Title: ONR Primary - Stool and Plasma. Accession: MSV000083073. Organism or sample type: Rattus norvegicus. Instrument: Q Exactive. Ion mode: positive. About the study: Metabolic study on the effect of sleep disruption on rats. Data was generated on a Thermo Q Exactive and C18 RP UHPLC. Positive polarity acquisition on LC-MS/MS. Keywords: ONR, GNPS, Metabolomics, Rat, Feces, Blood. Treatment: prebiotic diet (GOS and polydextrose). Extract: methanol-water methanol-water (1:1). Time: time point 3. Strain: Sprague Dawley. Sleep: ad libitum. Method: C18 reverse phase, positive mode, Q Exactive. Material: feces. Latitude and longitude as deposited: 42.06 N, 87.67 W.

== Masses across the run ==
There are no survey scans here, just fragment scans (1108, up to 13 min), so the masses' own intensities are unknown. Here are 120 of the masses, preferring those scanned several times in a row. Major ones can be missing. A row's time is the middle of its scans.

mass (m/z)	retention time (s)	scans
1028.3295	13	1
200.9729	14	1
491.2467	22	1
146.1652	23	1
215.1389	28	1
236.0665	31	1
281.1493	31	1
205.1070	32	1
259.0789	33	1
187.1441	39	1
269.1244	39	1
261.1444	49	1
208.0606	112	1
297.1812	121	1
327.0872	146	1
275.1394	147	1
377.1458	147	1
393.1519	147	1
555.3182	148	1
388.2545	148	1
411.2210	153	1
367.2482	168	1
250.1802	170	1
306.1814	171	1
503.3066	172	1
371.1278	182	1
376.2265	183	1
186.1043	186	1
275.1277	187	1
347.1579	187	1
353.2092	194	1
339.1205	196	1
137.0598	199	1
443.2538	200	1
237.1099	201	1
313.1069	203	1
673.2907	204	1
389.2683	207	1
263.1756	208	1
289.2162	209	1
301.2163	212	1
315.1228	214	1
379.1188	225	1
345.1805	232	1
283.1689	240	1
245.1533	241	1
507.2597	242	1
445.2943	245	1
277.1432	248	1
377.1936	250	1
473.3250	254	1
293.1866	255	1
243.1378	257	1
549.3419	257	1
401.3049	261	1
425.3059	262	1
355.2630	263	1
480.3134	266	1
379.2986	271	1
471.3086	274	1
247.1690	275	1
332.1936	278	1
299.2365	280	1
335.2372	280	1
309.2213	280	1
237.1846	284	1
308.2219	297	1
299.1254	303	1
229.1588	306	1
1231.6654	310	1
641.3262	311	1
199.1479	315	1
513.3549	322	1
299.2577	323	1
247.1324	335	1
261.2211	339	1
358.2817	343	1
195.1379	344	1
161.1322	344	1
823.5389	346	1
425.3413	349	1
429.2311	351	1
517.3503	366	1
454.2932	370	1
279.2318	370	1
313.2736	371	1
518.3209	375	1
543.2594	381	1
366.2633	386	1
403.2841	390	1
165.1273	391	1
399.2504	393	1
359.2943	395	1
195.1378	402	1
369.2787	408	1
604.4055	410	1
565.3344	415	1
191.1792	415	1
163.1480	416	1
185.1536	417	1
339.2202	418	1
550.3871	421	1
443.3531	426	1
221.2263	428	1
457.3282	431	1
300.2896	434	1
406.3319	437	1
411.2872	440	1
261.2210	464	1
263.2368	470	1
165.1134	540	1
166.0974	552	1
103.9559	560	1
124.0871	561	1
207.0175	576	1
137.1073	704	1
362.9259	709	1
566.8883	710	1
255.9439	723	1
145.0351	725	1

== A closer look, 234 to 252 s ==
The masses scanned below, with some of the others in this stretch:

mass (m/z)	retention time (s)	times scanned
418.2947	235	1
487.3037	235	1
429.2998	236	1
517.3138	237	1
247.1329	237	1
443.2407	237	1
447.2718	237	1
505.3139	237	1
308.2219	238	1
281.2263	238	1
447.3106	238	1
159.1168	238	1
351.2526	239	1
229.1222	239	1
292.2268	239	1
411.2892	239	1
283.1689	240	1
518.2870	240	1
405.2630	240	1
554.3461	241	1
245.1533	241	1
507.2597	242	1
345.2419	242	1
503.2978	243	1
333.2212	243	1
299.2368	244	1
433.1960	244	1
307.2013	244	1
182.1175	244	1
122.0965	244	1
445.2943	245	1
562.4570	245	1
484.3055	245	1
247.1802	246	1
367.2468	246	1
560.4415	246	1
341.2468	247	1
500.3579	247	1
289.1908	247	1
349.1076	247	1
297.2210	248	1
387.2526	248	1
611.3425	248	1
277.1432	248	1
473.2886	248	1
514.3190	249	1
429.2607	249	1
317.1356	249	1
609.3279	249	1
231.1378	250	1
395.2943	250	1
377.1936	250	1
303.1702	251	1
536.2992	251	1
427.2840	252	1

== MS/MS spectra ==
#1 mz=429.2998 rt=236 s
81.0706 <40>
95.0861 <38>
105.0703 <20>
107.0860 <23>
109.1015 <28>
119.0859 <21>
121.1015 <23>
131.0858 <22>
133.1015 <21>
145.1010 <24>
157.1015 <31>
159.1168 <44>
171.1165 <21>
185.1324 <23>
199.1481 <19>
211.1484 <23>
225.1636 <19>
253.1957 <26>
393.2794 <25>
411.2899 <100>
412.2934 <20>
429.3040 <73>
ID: Precursor loses H2O to 411.2899, 2 H2O to 393.2794. Small ions: 171.1165 C13H15+, 159.1168 C12H15+, 157.1015 C12H13+, 145.1010 C11H13+, 133.1015 C10H13+, 131.0858 C10H11+, 121.1015 C9H13+, 119.0859 C9H11+, 109.1015 C8H13+, 107.0860 C8H11+, 105.0703 C8H9+, 95.0861 C7H11+.

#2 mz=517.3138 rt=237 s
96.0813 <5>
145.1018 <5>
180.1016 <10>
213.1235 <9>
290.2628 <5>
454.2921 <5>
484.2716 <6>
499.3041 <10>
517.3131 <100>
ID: Tentative composition C28H46NaO7+. A better scan would help confirm this.

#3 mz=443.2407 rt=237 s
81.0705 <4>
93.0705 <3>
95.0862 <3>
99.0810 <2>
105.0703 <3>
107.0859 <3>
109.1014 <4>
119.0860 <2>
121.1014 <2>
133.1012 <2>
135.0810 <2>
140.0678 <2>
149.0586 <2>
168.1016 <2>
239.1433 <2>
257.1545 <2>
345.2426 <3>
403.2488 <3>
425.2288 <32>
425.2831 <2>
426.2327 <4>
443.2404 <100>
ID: Ion formula C24H36NaO6+; adduct and structure open. A better scan would help confirm this.

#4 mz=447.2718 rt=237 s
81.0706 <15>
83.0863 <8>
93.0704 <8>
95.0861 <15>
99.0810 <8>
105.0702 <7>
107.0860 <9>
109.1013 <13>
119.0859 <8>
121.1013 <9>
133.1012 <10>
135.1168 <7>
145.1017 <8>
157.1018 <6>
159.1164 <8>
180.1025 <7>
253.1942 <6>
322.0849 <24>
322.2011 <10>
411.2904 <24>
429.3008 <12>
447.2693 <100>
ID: Small ions: 157.1018 C12H13+, 145.1017 C11H13+, 135.1168 C10H15+, 133.1012 C10H13+, 121.1013 C9H13+, 119.0859 C9H11+, 109.1013 C8H13+, 107.0860 C8H11+, 105.0702 C8H9+, 99.0810 C6H11O+, 95.0861 C7H11+, 93.0704 C7H9+.

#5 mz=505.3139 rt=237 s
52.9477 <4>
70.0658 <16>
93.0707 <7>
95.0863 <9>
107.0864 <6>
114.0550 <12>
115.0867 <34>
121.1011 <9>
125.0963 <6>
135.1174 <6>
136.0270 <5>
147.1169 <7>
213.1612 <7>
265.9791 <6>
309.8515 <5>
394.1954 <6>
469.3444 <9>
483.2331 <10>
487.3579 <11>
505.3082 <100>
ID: Small ions: 147.1169 C11H15+, 135.1174 C10H15+, 125.0963 C8H13O+, 121.1011 C9H13+, 115.0867 C5H11N2O+, 114.0550 C5H8NO2+, 70.0658 C4H8N+. Often a marker: 70.0658 (proline immonium); isomers are possible.

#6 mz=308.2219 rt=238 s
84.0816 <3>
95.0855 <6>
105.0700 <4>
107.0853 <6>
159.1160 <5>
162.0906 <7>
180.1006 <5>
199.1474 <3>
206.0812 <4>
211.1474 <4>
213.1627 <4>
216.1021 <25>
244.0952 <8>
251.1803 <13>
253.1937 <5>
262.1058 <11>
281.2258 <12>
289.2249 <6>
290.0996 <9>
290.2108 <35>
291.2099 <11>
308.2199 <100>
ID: Precursor loses H2O to 290.2108. Small ions: 107.0853 C8H11+, 105.0700 C8H9+, 95.0855 C7H11+.

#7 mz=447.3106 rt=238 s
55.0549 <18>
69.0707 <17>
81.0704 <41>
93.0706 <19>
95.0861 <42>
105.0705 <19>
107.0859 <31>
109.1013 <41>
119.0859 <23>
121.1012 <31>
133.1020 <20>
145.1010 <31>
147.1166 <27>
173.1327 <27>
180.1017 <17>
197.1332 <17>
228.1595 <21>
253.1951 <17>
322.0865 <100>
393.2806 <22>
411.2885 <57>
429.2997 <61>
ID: Ion formula C27H43O5+; adduct and structure open. Estimated probability 1.00.
Peaks: 429.2997: C27H41O4+; 411.2885: C27H39O3+; 393.2806: C27H37O2+; 253.1951: C19H25+; 197.1332: C15H17+; 173.1327: C13H17+; 147.1166: C11H15+; 145.1010: C11H13+; 133.1020: C10H13+; 121.1012: C9H13+; 119.0859: C9H11+; 109.1013: C8H13+; 107.0859: C8H11+; 105.0705: C8H9+; 95.0861: C7H11+; 93.0706: C7H9+; 81.0704: C6H9+; 69.0707: C5H9+; 55.0549: C4H7+

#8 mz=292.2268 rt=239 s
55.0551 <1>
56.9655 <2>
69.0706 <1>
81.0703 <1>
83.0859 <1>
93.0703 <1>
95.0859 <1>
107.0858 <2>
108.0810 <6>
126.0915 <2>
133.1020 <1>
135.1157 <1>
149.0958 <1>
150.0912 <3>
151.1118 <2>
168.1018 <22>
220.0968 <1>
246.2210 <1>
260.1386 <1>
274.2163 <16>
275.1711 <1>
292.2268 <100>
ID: Ion formula C18H30NO2+; adduct and structure open. Estimated probability 0.97.
Peaks: 292.2268: C18H30NO2+ precursor; 274.2163: C18H28NO+; 246.2210: C17H28N+; 168.1018: C9H14NO2+; 151.1118: C10H15O+; 150.0912: C9H12NO+; 149.0958: C10H13O+; 133.1020: C10H13+; 126.0915: C7H12NO+; 108.0810: C7H10N+; 107.0858: C8H11+; 95.0859: C7H11+; 93.0703: C7H9+; 83.0859: C6H11+; 81.0703: C6H9+; 69.0706: C5H9+; 55.0551: C4H7+

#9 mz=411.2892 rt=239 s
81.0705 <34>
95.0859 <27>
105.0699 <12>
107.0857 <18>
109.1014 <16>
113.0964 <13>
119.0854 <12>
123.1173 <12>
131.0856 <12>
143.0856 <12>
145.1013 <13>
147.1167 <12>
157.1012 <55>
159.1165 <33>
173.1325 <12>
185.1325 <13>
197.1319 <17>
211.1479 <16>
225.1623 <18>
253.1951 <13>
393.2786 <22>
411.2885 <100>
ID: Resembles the [M+H-H2O]+ spectrum of Iloprost (CC#CCC(C)C(O)C=CC1C(O)CC2CC(=CCCCC(=O)O)CC21, m/z 343.2268); the precursor differs by +C5H8. (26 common, 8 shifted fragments) Ion formula C27H39O3+. The link is tentative.
Peaks: 411.2885: C27H39O3+ precursor; 393.2786: C27H37O2+; 253.1951: C19H25+; 211.1479: C16H19+; 197.1319: C15H17+; 185.1325: C14H17+; 173.1325: C13H17+; 159.1165: C12H15+; 157.1012: C12H13+; 147.1167: C11H15+; 145.1013: C11H13+; 143.0856: C11H11+; 131.0856: C10H11+; 123.1173: C9H15+; 119.0854: C9H11+; 109.1014: C8H13+; 107.0857: C8H11+; 105.0699: C8H9+; 95.0859: C7H11+; 81.0705: C6H9+

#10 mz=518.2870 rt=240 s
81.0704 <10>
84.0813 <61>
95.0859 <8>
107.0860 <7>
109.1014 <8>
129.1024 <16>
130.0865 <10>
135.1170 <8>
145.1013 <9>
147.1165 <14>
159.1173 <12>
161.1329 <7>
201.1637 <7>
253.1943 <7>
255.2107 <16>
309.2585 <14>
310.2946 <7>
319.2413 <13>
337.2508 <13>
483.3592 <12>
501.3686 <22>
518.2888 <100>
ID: Small ions: 161.1329 C12H17+, 159.1173 C12H15+, 147.1165 C11H15+, 145.1013 C11H13+, 135.1170 C10H15+, 130.0865 C6H12NO2+, 129.1024 C6H13N2O+, 109.1014 C8H13+, 107.0860 C8H11+, 95.0859 C7H11+, 84.0813 C5H10N+, 81.0704 C6H9+. Often a marker: 84.0813 (lysine or pipecolate immonium); isomers are possible.

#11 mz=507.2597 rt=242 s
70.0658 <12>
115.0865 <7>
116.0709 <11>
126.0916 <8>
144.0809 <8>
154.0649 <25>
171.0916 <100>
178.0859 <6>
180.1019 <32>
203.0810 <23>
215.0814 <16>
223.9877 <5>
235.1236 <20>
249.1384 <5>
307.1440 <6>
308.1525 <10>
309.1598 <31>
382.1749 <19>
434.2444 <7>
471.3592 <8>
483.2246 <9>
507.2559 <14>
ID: Tentative composition C28H35N4O5+. Estimated probability 0.54.
Peaks: 507.2559: C28H35N4O5+ precursor; 434.2444: C26H32N3O3+; 309.1598: C19H21N2O2+; 307.1440: C19H19N2O2+; 249.1384: C17H17N2+; 235.1236: C16H15N2+; 215.0814: C12H11N2O2+; 203.0810: C11H11N2O2+; 180.1019: C10H14NO2+; 178.0859: C10H12NO2+; 171.0916: C11H11N2+; 154.0649: C11H8N+; 144.0809: C10H10N+; 126.0916: C7H12NO+; 116.0709: C5H10NO2+; 115.0865: C5H11N2O+; 70.0658: C4H8N+

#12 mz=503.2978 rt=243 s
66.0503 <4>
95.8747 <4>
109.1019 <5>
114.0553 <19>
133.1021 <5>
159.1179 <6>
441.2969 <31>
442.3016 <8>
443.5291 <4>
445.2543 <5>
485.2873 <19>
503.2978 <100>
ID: Tentative composition C27H44NaO7+. Estimated probability 0.85.
Peaks: 503.2978: C27H44NaO7+ precursor; 485.2873: C27H42NaO6+; 441.2969: C26H42NaO4+; 159.1179: C12H15+; 133.1021: C10H13+; 109.1019: C8H13+
Candidates for C27H44O7 [M+Na]+, with the chance of each: 0.12 25S-Inokosterone, CC(CO)CCC(O)C(C)(O)C1CCC2(O)C3=CC(=O)C4CC(O)C(O)CC4(C)C3CCC12C; 0.08 Ecdysterone, CC(C)(O)CCC(O)C(C)(O)C1CCC2(O)C3=CC(=O)C4CC(O)C(O)CC4(C)C3CCC12C; 0.03 CC(C(O)CCC(C)(C)O)C1CCC2(O)C3=CC(=O)C4CC(O)C(O)CC4(C)C3CC(O)C12C; 0.77 something else

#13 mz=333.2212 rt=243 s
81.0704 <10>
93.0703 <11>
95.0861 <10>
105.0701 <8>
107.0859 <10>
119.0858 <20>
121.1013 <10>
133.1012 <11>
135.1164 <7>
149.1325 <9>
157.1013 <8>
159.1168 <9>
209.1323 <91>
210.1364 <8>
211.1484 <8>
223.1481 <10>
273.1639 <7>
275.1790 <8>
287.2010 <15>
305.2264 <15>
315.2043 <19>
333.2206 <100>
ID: Tentative composition C24H29O+. May be an in-source fragment. Estimated probability 0.65.
Peaks: 333.2206: C24H29O+ precursor; 305.2264: C23H29+; 275.1790: C21H23+; 273.1639: C21H21+; 223.1481: C17H19+; 211.1484: C16H19+; 209.1323: C16H17+; 159.1168: C12H15+; 157.1013: C12H13+; 149.1325: C11H17+; 135.1164: C10H15+; 133.1012: C10H13+; 121.1013: C9H13+; 119.0858: C9H11+; 107.0859: C8H11+; 105.0701: C8H9+; 95.0861: C7H11+; 93.0703: C7H9+; 81.0704: C6H9+

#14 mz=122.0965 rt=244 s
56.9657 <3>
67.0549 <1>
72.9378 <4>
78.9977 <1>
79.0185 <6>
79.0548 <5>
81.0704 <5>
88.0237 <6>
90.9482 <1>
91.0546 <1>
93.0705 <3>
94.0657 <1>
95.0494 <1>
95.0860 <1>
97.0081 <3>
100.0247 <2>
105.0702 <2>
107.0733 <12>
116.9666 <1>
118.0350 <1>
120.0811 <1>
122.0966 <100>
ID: Ion formula C8H12N+; adduct and structure open. Estimated probability 0.99.
Peaks: 122.0966: C8H12N+ precursor; 107.0733: C7H9N+•; 105.0702: C8H9+; 95.0860: C7H11+; 94.0657: C6H8N+; 93.0705: C7H9+; 91.0546: C7H7+; 81.0704: C6H9+; 79.0548: C6H7+; 67.0549: C5H7+

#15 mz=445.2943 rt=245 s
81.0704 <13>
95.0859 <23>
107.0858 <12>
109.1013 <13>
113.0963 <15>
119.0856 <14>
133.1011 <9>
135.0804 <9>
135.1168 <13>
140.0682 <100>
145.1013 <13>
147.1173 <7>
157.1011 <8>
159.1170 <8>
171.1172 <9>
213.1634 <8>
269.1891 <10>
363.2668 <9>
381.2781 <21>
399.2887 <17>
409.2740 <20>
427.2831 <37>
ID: Ion formula C27H41O5+; adduct and structure open. Estimated probability 0.90.
Peaks: 409.2740: C27H37O3+; 399.2887: C26H39O3+; 381.2781: C26H37O2+; 213.1634: C16H21+; 171.1172: C13H15+; 159.1170: C12H15+; 157.1011: C12H13+; 147.1173: C11H15+; 145.1013: C11H13+; 135.1168: C10H15+; 135.0804: C9H11O+; 133.1011: C10H13+; 119.0856: C9H11+; 113.0963: C7H13O+; 109.1013: C8H13+; 107.0858: C8H11+; 95.0859: C7H11+; 81.0704: C6H9+
Candidates for C27H40O5 [M+H]+, with the chance of each: 0.10 CC1COC2(OC3CC4C5CCC6CC(O)CCC6(C)C5CC(=O)C4(C)C3C2C)C(=O)C1; 0.08 CC1COC2(OC3CC4C5CC(=O)C6CC(O)CCC6(C)C5CCC4(C)C3C2C)C(=O)C1; 0.82 something else

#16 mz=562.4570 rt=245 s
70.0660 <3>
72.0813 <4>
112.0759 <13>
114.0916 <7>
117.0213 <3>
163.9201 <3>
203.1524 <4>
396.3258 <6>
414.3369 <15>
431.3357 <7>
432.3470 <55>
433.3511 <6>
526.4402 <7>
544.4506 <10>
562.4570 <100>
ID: C33H60N3O4+; most likely C33H59N3O4 as [M+H]+. No structure assigned. Estimated probability 0.97. Class: Steroids and steroid derivatives.
Peaks: 562.4570: C33H60N3O4+ precursor; 432.3470: C27H46NO3+; 414.3369: C27H44NO2+; 114.0916: C6H12NO+; 112.0759: C6H10NO+; 72.0813: C4H10N+; 70.0660: C4H8N+
Candidates for C33H59N3O4 [M+H]+, with the chance of each: 0.18 CC(=O)NCCCCNCCCNC(=O)CCC(C)C1CCC2C3CCC4CC(O)CCC4(C)C3CC(O)C12C; 0.15 CC(=O)NCCCCNCCCNC(=O)CCC(C)C1CCC2C3CC(O)C4CC(O)CCC4(C)C3CCC12C; 0.11 N-acetyl-spermidine-CDCA, CC(=O)NCCCCNCCCNC(=O)CCC(C)C1CCC2C3C(O)CC4CC(O)CCC4(C)C3CCC12C; 0.56 something else

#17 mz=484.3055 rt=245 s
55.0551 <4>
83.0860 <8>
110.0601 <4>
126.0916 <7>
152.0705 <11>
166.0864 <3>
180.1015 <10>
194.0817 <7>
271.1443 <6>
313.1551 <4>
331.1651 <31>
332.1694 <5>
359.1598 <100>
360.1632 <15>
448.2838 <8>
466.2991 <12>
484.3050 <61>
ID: Tentative composition C29H42NO5+. This ion alone may not settle the call. Some main peaks are unassigned, so the spectrum may be mixed.

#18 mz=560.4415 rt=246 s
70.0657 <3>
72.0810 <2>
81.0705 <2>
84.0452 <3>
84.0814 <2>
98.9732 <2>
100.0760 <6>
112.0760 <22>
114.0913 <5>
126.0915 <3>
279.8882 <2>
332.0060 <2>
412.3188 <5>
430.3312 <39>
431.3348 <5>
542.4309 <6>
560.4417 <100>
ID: C33H58N3O4+; most likely C33H57N3O4 as [M+H]+. No structure assigned. Estimated probability 0.74.
Peaks: 560.4417: C33H58N3O4+ precursor; 542.4309: C33H56N3O3+; 430.3312: C27H44NO3+; 412.3188: C22H42N3O4+; 126.0915: C7H12NO+; 114.0913: C6H12NO+; 112.0760: C6H10NO+; 100.0760: C5H10NO+; 84.0814: C5H10N+; 84.0452: C4H6NO+; 81.0705: C6H9+; 72.0810: C4H10N+; 70.0657: C4H8N+
Candidates for C33H57N3O4 [M+H]+, with the chance of each: 0.17 CC(=O)NCCCCNCCCNC(=O)CC=C(C)C1CCC2C3C(O)CC4CC(O)CCC4(C)C3CCC12C (in silico); 0.83 something else

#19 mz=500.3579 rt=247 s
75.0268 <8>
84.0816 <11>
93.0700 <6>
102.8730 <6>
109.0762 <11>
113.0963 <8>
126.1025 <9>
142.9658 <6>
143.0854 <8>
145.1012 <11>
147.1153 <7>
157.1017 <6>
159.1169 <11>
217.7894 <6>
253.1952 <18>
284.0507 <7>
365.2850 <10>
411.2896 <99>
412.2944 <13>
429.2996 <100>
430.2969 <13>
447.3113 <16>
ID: C27H50NO7+; most likely C27H46O7 as [M+NH4]+. No structure assigned. Estimated probability 0.92. Class: Steroids and steroid derivatives.
Peaks: 447.3113: C27H43O5+; 430.2969: C26H40NO4+; 429.2996: C27H41O4+; 411.2896: C27H39O3+; 365.2850: C26H37O+; 253.1952: C19H25+; 159.1169: C12H15+; 157.1017: C12H13+; 145.1012: C11H13+; 143.0854: C11H11+; 113.0963: C7H13O+; 93.0700: C7H9+

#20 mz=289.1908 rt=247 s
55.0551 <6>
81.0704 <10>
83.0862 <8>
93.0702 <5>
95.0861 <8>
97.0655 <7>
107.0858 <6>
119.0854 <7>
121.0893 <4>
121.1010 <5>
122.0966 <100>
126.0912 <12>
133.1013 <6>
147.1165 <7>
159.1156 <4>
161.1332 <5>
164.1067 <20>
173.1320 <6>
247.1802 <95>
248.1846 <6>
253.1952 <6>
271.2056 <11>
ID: Ion formula C17H25N2O2+; adduct and structure open. Estimated probability 0.97.
Peaks: 247.1802: C15H23N2O+; 173.1320: C13H17+; 164.1067: C10H14NO+; 161.1332: C12H17+; 147.1165: C11H15+; 133.1013: C10H13+; 126.0912: C7H12NO+; 122.0966: C8H12N+; 121.1010: C9H13+; 119.0854: C9H11+; 107.0858: C8H11+; 97.0655: C6H9O+; 95.0861: C7H11+; 93.0702: C7H9+; 83.0862: C6H11+; 81.0704: C6H9+; 55.0551: C4H7+

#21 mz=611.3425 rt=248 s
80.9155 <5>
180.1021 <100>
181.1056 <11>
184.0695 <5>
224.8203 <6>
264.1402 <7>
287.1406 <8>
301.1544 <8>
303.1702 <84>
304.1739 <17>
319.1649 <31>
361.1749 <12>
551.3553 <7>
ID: C33H47N4O7+; most likely C33H46N4O7 as [M+H]+. No structure assigned. Estimated probability 0.81.
Peaks: 319.1649: C17H23N2O4+; 303.1702: C17H23N2O3+; 301.1544: C17H21N2O3+; 180.1021: C10H14NO2+

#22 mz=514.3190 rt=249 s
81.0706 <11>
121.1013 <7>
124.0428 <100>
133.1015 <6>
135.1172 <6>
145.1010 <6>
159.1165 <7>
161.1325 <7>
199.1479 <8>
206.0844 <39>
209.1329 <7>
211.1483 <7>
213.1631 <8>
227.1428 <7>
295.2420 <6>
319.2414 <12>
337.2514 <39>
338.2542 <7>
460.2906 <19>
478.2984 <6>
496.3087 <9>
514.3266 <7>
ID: [M+H]+ of C27H47NO6S; a weak lead is CC(CCC(=O)NCCS(C)(=O)=O)C1CCC2C3C(O)CC4CC(O)CCC4(C)C3CC(O)C12C or something close to it. Estimated probability 0.51. Class: Steroids and steroid derivatives.
Peaks: 496.3087: C27H46NO5S+; 478.2984: C27H44NO4S+; 319.2414: C24H31+; 227.1428: C16H19O+; 213.1631: C16H21+; 211.1483: C16H19+; 209.1329: C16H17+; 206.0844: C8H16NO3S+; 199.1479: C15H19+; 161.1325: C12H17+; 159.1165: C12H15+; 145.1010: C11H13+; 135.1172: C10H15+; 133.1015: C10H13+; 124.0428: C3H10NO2S+; 121.1013: C9H13+; 81.0706: C6H9+
Candidates for C27H47NO6S [M+H]+, with the chance of each: 0.25 CC(CCC(=O)NCCS(C)(=O)=O)C1CCC2C3C(O)CC4CC(O)CCC4(C)C3CC(O)C12C; 0.06 CC(CCC(=O)NCCS(C)(=O)=O)C1CCC2C3C(O)C(O)C4CC(O)CCC4(C)C3CCC12C (in silico); 0.69 something else

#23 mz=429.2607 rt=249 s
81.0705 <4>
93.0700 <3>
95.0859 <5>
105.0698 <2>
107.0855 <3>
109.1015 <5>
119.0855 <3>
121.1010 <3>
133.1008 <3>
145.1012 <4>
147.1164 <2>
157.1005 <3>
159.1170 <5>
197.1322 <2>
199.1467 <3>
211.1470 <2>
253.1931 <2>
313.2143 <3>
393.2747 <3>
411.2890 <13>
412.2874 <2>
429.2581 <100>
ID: Small ions: 159.1170 C12H15+, 145.1012 C11H13+, 133.1008 C10H13+, 121.1010 C9H13+, 119.0855 C9H11+, 109.1015 C8H13+, 107.0855 C8H11+, 105.0698 C8H9+, 95.0859 C7H11+, 93.0700 C7H9+, 81.0705 C6H9+.

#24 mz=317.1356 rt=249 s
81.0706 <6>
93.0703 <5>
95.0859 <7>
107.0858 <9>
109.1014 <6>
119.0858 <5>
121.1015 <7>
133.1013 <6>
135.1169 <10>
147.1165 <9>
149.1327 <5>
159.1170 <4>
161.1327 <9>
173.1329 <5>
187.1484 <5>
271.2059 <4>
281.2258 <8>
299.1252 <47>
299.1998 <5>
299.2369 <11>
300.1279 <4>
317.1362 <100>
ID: C16H22NaO5+; most likely C16H22O5 as [M+Na]+. No structure assigned. Estimated probability 0.87.
Peaks: 317.1362: C16H22NaO5+ precursor; 299.1252: C16H20NaO4+; 187.1484: C14H19+; 173.1329: C13H17+; 161.1327: C12H17+; 159.1170: C12H15+; 149.1327: C11H17+; 147.1165: C11H15+; 135.1169: C10H15+; 133.1013: C10H13+; 121.1015: C9H13+; 119.0858: C9H11+; 109.1014: C8H13+; 107.0858: C8H11+; 95.0859: C7H11+; 93.0703: C7H9+; 81.0706: C6H9+

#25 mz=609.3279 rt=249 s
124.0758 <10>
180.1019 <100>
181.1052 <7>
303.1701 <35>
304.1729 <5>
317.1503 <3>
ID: Tentative composition C33H45N4O7+. Estimated probability 0.87. Class: Tetrapyrroles and derivatives.
Peaks: 303.1701: C17H23N2O3+; 180.1019: C10H14NO2+; 124.0758: C7H10NO+

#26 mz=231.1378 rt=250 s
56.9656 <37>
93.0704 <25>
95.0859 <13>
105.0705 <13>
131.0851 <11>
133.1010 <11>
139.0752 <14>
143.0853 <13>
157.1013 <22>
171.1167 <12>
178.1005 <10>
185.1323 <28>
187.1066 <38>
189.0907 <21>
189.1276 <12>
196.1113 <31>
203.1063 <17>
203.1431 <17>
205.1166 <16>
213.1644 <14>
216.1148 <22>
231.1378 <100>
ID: Ion formula C15H19O2+; adduct and structure open. Estimated probability 0.99.
Peaks: 231.1378: C15H19O2+ precursor; 216.1148: C14H16O2+•; 203.1431: C14H19O+; 203.1063: C13H15O2+; 189.1276: C13H17O+; 189.0907: C12H13O2+; 185.1323: C14H17+; 171.1167: C13H15+; 157.1013: C12H13+; 143.0853: C11H11+; 139.0752: C8H11O2+; 133.1010: C10H13+; 131.0851: C10H11+; 105.0705: C8H9+; 95.0859: C7H11+; 93.0704: C7H9+

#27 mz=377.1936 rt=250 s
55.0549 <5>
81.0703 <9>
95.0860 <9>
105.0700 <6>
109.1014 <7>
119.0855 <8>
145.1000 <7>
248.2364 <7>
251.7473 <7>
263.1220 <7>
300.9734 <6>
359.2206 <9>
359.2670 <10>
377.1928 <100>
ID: Tentative composition C19H30NaO6+. A better scan would help confirm this.

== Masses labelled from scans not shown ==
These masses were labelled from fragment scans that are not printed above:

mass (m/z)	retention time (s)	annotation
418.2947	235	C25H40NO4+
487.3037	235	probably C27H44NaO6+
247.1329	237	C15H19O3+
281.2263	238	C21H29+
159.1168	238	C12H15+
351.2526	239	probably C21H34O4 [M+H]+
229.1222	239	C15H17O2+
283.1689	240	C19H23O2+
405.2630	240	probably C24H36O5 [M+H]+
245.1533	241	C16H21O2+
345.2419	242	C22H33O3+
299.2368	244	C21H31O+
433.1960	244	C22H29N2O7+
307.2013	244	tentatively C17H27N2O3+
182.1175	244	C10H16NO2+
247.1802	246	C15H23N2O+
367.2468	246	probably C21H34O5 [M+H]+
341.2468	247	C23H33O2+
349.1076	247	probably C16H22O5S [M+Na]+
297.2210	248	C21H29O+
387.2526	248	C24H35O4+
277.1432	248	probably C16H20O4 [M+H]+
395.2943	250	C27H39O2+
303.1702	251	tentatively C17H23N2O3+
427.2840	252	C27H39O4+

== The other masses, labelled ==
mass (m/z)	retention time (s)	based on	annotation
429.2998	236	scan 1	unknown
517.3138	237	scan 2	tentatively C28H46NaO7+
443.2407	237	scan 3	probably C24H36NaO6+
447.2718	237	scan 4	unknown
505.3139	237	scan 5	unknown
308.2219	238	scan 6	unknown
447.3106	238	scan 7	C27H43O5+
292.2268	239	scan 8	C18H30NO2+
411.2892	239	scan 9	C27H39O3+
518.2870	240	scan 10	unknown
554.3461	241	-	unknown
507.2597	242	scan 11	tentatively C28H35N4O5+
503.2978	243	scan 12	tentatively C27H44NaO7+
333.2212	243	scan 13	tentatively C24H29O+
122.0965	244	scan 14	C8H12N+
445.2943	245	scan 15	C27H41O5+
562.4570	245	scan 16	probably C33H59N3O4 [M+H]+
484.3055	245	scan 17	tentatively C29H42NO5+ (the spectrum may be mixed)
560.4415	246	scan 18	probably C33H57N3O4 [M+H]+
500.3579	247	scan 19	probably C27H46O7 [M+NH4]+
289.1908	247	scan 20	C17H25N2O2+
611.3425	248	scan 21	probably C33H46N4O7 [M+H]+
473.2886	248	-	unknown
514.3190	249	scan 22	tentatively CC(CCC(=O)NCCS(C)(=O)=O)C1CCC2C3C(O)CC4CC(O)CCC4(C)C3CC(O)C12C or an isomer, C27H47NO6S [M+H]+
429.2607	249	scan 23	unknown
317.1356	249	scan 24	probably C16H22O5 [M+Na]+
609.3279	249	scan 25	tentatively C33H45N4O7+
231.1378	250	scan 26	C15H19O2+
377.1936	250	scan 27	tentatively C19H30NaO6+
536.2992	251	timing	probably [M+Na]+ of the molecule that gives 514.3190 (C27H47NO6S)

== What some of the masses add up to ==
- At 249 s, 2 masses probably come from one molecule, tentatively CC(CCC(=O)NCCS(C)(=O)=O)C1CCC2C3C(O)CC4CC(O)CCC4(C)C3CC(O)C12C or an isomer (C27H47NO6S): 514.3190 [M+H]+ and 536.2992 [M+Na]+.